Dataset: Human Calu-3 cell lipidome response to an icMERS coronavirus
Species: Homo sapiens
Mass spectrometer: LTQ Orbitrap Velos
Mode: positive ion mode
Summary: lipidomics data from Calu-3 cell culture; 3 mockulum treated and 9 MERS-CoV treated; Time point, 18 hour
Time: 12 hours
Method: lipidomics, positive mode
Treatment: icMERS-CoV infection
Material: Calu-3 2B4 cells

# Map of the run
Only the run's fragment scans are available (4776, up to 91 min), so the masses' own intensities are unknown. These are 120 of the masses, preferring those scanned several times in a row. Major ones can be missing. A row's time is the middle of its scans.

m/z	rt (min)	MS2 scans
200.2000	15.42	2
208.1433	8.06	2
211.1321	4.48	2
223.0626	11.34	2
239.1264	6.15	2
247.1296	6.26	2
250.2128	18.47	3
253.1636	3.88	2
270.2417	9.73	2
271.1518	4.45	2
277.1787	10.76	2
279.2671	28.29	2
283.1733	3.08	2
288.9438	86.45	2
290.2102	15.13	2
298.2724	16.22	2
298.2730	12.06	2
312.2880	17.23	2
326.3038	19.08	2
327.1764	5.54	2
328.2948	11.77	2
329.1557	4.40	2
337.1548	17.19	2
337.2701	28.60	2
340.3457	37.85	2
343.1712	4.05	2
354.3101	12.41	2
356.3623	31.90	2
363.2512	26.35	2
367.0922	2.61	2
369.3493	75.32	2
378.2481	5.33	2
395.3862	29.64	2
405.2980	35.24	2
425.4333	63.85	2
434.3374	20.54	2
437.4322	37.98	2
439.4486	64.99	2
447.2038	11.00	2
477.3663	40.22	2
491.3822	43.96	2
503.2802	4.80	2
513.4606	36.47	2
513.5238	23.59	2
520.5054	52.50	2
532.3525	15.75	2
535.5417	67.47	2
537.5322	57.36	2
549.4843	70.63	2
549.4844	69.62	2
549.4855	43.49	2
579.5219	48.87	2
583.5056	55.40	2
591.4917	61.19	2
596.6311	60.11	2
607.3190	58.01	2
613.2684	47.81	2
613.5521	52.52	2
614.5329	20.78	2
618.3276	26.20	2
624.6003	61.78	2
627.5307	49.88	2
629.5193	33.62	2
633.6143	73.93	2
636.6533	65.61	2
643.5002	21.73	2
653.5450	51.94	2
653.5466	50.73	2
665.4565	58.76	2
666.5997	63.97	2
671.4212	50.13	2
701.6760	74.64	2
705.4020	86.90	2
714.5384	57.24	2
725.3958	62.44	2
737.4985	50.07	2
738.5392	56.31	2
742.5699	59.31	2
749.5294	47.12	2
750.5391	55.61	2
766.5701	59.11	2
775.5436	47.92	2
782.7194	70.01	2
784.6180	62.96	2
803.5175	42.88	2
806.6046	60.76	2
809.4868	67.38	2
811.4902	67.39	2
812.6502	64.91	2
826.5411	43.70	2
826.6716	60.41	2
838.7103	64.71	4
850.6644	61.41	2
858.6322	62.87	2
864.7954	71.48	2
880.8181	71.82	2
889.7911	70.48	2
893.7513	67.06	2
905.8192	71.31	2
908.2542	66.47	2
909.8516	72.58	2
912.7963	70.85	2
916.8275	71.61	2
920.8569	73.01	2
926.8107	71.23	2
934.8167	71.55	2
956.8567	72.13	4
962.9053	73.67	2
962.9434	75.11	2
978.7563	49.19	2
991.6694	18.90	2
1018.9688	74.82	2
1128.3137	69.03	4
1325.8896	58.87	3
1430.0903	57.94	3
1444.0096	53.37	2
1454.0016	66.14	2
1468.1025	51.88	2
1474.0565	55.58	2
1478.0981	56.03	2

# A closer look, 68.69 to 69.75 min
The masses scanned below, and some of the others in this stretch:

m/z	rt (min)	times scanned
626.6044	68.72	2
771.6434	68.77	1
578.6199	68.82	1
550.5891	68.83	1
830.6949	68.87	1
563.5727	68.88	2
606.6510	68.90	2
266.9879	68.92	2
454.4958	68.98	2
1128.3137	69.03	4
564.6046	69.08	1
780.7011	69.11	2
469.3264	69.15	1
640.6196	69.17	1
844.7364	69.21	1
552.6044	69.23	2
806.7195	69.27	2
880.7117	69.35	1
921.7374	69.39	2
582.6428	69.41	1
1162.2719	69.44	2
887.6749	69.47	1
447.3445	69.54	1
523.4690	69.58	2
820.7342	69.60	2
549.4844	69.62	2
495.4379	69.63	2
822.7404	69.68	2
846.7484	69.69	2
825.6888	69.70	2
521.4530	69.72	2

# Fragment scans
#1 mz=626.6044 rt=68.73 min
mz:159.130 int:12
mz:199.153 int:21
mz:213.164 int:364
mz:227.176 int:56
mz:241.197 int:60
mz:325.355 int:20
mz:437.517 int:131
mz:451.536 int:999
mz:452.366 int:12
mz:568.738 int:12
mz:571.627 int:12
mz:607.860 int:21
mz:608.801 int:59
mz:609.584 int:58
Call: Best ion formula, uncertain: C39H80NO4+.

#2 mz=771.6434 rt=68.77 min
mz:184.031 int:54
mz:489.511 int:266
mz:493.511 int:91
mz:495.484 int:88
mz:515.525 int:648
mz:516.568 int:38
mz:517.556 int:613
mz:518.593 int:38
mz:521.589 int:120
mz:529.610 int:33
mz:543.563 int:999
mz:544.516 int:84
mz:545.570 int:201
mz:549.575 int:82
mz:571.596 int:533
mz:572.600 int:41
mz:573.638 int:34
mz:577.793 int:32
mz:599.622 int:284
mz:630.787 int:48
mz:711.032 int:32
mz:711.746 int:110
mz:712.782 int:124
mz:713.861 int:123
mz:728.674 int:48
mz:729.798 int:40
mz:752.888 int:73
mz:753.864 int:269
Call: Composition C47H88NaO6+; not identified further. A better scan would help confirm this.

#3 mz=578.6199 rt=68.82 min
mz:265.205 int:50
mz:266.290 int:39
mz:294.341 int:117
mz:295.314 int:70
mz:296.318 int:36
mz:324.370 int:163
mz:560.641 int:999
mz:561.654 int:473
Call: Composition C39H80NO+; not identified further. A better scan would help confirm this.

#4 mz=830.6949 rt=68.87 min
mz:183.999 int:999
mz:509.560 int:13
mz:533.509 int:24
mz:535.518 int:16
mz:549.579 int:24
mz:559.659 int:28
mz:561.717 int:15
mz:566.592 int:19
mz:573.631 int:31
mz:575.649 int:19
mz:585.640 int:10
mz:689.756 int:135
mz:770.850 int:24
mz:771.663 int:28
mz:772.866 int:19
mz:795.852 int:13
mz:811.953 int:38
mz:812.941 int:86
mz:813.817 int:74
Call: Best ion formula, uncertain: C48H97NO7P+.

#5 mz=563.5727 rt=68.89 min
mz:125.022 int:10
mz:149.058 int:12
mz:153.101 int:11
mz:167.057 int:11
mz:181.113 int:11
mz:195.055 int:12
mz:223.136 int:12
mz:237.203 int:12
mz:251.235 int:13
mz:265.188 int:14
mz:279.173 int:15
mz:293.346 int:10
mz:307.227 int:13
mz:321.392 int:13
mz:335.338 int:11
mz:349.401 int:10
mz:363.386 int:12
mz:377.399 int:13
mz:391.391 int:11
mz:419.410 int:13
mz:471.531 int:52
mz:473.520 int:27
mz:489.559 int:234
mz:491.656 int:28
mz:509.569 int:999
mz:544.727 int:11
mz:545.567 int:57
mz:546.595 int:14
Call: Best ion formula, uncertain: C38H75O2+. A better scan would help confirm this.

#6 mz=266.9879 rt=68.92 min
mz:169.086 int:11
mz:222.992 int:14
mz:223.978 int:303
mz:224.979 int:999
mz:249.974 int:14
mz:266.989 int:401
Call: Reads as inorganic or metal-containing ion. (p = 0.80)

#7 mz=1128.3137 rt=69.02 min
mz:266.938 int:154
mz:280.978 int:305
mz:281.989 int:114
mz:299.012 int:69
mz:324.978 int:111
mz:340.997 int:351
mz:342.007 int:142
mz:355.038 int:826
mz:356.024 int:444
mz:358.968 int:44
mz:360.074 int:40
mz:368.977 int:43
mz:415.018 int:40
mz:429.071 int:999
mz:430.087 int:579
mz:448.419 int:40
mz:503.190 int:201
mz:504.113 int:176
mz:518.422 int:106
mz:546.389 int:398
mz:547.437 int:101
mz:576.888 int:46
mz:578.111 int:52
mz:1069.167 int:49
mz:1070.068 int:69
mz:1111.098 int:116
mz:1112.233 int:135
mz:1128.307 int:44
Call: Reads as siloxane background ion. A better scan would help confirm this. (p = 0.93)

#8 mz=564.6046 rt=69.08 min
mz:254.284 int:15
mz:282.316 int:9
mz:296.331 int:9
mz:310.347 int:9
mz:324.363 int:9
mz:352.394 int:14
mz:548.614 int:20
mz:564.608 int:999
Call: Best ion formula, uncertain: C38H78NO+. (p = 0.88).
Peak formulas, by exact mass:
  254.284 C17H36N+
  282.316 C19H40N+
  296.331 C20H42N+
  310.347 C21H44N+
  324.363 C22H46N+
  352.394 C24H50N+
  564.608 precursor

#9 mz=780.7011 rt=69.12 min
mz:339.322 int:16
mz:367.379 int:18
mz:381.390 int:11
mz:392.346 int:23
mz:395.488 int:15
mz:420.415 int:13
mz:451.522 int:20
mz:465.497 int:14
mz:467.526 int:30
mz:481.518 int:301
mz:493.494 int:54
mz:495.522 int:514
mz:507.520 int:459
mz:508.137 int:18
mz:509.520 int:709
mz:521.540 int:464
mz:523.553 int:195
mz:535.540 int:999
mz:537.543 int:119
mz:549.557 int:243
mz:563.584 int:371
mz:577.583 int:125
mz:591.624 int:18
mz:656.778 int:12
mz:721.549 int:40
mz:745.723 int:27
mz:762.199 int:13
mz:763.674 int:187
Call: Best ion formula, uncertain: C48H94NO6+. A better scan would help confirm this.

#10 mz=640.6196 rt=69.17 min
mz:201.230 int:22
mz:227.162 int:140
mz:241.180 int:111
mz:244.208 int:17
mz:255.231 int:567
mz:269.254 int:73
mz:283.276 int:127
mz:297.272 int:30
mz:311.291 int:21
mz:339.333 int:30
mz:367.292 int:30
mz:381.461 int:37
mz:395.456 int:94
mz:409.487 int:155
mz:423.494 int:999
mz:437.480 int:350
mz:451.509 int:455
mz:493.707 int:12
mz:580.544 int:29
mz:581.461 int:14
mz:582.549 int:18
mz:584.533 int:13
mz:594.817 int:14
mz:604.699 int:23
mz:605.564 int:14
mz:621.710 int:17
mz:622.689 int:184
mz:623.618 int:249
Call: Best ion formula, uncertain: C40H82NO4+. (p = 0.80).
Peak formulas, by exact mass:
  241.180 C14H25O3+
  255.231 C16H31O2+
  423.494 C30H63+

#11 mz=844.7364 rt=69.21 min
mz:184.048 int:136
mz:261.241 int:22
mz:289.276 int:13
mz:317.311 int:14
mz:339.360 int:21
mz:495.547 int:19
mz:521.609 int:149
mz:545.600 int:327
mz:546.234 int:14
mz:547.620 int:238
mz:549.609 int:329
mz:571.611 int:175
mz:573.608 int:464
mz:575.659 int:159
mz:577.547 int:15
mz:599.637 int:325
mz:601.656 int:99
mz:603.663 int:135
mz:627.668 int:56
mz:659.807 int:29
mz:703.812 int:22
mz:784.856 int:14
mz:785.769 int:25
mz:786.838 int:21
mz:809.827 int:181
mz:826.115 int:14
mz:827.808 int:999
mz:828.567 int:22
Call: Best ion formula, uncertain: C53H98NO6+. A better scan would help confirm this.

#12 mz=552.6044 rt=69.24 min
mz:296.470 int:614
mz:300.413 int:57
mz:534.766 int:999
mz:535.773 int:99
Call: Reads as inorganic or metal-containing ion. (p = 0.80)

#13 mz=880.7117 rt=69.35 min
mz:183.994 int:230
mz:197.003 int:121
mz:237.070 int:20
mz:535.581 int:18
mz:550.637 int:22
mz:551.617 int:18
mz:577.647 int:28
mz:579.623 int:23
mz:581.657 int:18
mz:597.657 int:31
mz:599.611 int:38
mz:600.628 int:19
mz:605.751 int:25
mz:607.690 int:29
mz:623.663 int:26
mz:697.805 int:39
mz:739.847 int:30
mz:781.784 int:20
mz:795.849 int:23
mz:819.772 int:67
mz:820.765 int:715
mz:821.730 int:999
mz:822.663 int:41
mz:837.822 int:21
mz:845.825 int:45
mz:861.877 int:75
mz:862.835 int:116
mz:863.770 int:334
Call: Best ion formula, uncertain: C52H99NO7P+. A better scan would help confirm this.

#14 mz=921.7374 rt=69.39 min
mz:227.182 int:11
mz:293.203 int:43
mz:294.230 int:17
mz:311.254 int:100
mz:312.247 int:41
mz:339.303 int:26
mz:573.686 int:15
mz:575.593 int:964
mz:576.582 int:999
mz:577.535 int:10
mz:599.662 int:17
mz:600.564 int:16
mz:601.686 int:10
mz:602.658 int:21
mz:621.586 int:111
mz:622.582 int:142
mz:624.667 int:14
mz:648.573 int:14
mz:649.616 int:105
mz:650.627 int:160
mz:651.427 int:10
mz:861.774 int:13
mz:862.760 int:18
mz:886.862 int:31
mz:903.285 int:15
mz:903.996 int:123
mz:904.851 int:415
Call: Best ion formula, uncertain: C54H102N2O7P+. Another ion of the same compound would help confirm this.

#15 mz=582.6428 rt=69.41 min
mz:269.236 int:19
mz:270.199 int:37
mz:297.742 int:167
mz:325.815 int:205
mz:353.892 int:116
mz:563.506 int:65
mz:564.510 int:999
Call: Reads as inorganic or metal-containing ion. (p = 0.65)

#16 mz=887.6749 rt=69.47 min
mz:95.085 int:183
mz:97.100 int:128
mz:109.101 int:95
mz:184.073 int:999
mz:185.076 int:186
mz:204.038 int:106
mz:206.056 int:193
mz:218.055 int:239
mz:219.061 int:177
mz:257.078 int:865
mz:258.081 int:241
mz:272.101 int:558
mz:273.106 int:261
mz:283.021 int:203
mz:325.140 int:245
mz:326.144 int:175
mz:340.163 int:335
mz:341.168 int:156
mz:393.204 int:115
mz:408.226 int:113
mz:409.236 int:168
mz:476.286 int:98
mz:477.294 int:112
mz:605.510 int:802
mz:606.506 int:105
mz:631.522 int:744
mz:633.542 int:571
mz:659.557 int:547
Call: Fragments with one fitting formula: 109.101 C8H13+, 97.100 C7H13+, 95.085 C7H11+.

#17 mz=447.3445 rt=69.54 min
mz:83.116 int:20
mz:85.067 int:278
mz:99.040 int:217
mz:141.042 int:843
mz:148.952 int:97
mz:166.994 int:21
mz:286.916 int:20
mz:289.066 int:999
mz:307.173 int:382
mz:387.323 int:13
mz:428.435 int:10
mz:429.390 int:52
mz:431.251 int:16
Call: Best ion formula, uncertain: C28H47O4+. A better scan would help confirm this. Much of the strong signal is not assigned to this ion.

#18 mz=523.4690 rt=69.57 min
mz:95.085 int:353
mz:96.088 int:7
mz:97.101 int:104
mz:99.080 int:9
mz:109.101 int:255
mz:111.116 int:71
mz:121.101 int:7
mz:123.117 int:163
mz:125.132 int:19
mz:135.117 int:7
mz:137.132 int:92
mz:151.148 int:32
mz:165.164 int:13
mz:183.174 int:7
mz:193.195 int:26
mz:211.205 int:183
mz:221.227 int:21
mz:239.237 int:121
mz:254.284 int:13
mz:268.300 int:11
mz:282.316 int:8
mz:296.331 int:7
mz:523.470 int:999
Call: Best ion formula, uncertain: C33H63O4+.
Peak formulas, by exact mass:
  95.085 C7H11+
  97.101 C7H13+
  109.101 C8H13+
  111.116 C8H15+
  123.117 C9H15+
  125.132 C9H17+
  137.132 C10H17+
  151.148 C11H19+
  193.195 C14H25+
  211.205 C14H27O+
  221.227 C16H29+
  239.237 C16H31O+
  523.470 precursor

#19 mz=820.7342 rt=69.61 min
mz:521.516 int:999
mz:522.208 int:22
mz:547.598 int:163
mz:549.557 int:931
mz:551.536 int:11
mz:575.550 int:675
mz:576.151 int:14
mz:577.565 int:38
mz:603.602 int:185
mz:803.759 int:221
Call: Best ion formula, uncertain: C51H98NO6+. (p = 0.72).
Peak formulas, by exact mass:
  549.557 C37H73O2+

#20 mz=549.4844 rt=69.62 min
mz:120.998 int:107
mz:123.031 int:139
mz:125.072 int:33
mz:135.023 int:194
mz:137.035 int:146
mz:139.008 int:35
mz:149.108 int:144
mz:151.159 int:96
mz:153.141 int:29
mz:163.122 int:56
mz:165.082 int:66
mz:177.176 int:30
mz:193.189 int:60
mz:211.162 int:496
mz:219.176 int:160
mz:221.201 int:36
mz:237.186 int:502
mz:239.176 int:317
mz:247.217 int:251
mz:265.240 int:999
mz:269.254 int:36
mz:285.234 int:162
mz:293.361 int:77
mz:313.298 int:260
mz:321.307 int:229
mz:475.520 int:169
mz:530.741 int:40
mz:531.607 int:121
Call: Composition C35H65O4+; not identified further. A better scan would help confirm this.

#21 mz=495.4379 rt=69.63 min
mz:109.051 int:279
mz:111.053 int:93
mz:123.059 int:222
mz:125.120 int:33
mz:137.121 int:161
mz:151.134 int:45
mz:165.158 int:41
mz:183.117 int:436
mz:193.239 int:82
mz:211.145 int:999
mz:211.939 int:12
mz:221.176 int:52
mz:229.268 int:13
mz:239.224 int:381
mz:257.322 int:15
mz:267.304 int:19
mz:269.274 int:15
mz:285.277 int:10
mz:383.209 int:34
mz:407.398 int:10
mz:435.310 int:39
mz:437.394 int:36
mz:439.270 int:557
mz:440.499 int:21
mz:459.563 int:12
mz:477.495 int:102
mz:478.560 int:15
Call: Composition C31H59O4+; not identified further. A better scan would help confirm this. Much of the strong signal is not assigned to this ion.

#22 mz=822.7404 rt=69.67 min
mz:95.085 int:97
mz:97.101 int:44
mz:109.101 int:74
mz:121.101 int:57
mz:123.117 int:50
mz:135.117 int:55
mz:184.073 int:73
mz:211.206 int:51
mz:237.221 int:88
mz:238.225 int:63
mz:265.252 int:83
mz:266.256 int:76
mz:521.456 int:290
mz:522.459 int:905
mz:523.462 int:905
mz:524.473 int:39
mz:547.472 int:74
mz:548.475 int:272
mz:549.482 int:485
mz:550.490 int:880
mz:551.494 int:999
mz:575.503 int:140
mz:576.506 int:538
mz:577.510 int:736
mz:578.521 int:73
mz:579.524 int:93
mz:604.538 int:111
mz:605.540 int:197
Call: Best ion formula, uncertain: C51H98NO6+. What was isolated is the M+2 isotope of that ion.

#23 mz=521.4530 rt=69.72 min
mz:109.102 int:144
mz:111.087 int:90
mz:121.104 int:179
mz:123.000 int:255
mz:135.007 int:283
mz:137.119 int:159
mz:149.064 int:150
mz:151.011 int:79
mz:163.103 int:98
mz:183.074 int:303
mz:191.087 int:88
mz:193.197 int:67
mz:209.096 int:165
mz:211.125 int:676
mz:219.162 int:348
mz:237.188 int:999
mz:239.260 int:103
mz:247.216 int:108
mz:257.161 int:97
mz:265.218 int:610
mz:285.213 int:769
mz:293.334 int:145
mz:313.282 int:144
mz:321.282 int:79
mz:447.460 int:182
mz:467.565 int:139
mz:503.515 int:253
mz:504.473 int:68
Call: Composition C33H61O4+; not identified further. A better scan would help confirm this. Much of the strong signal is not assigned to this ion.

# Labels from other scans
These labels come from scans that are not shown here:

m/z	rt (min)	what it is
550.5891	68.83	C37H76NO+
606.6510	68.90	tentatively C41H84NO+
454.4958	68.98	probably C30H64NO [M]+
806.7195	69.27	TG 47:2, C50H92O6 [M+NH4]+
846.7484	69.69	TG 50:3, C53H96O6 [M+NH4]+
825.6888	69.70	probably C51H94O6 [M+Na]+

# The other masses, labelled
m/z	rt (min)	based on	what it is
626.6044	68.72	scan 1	tentatively C39H80NO4+
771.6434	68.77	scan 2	probably C47H88NaO6+
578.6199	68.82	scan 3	probably C39H80NO+
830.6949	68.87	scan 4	tentatively C48H97NO7P+
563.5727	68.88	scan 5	tentatively C38H75O2+
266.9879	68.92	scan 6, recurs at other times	probably an inorganic or metal-containing ion (perhaps background, or a peak's tail)
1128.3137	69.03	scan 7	probably a siloxane background ion
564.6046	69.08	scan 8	tentatively C38H78NO+
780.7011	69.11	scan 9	tentatively C48H94NO6+
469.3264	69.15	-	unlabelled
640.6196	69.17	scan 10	tentatively C40H82NO4+
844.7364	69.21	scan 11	tentatively C53H98NO6+
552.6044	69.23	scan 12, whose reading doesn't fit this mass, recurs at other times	unlabelled (perhaps background, or a peak's tail)
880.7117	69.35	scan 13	tentatively C52H99NO7P+
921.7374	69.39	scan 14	tentatively C54H102N2O7P+
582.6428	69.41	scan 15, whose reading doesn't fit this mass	unlabelled
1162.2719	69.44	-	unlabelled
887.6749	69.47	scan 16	unlabelled
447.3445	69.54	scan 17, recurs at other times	tentatively C28H47O4+ (the spectrum may be mixed) (perhaps background, or a peak's tail)
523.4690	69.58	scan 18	tentatively C33H63O4+
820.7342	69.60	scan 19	tentatively C51H98NO6+
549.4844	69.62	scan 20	probably C35H65O4+
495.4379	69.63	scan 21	probably C31H59O4+ (the spectrum may be mixed)
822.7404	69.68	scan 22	perhaps an isotope peak of C51H98NO6+
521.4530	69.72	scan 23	probably C33H61O4+ (the spectrum may be mixed)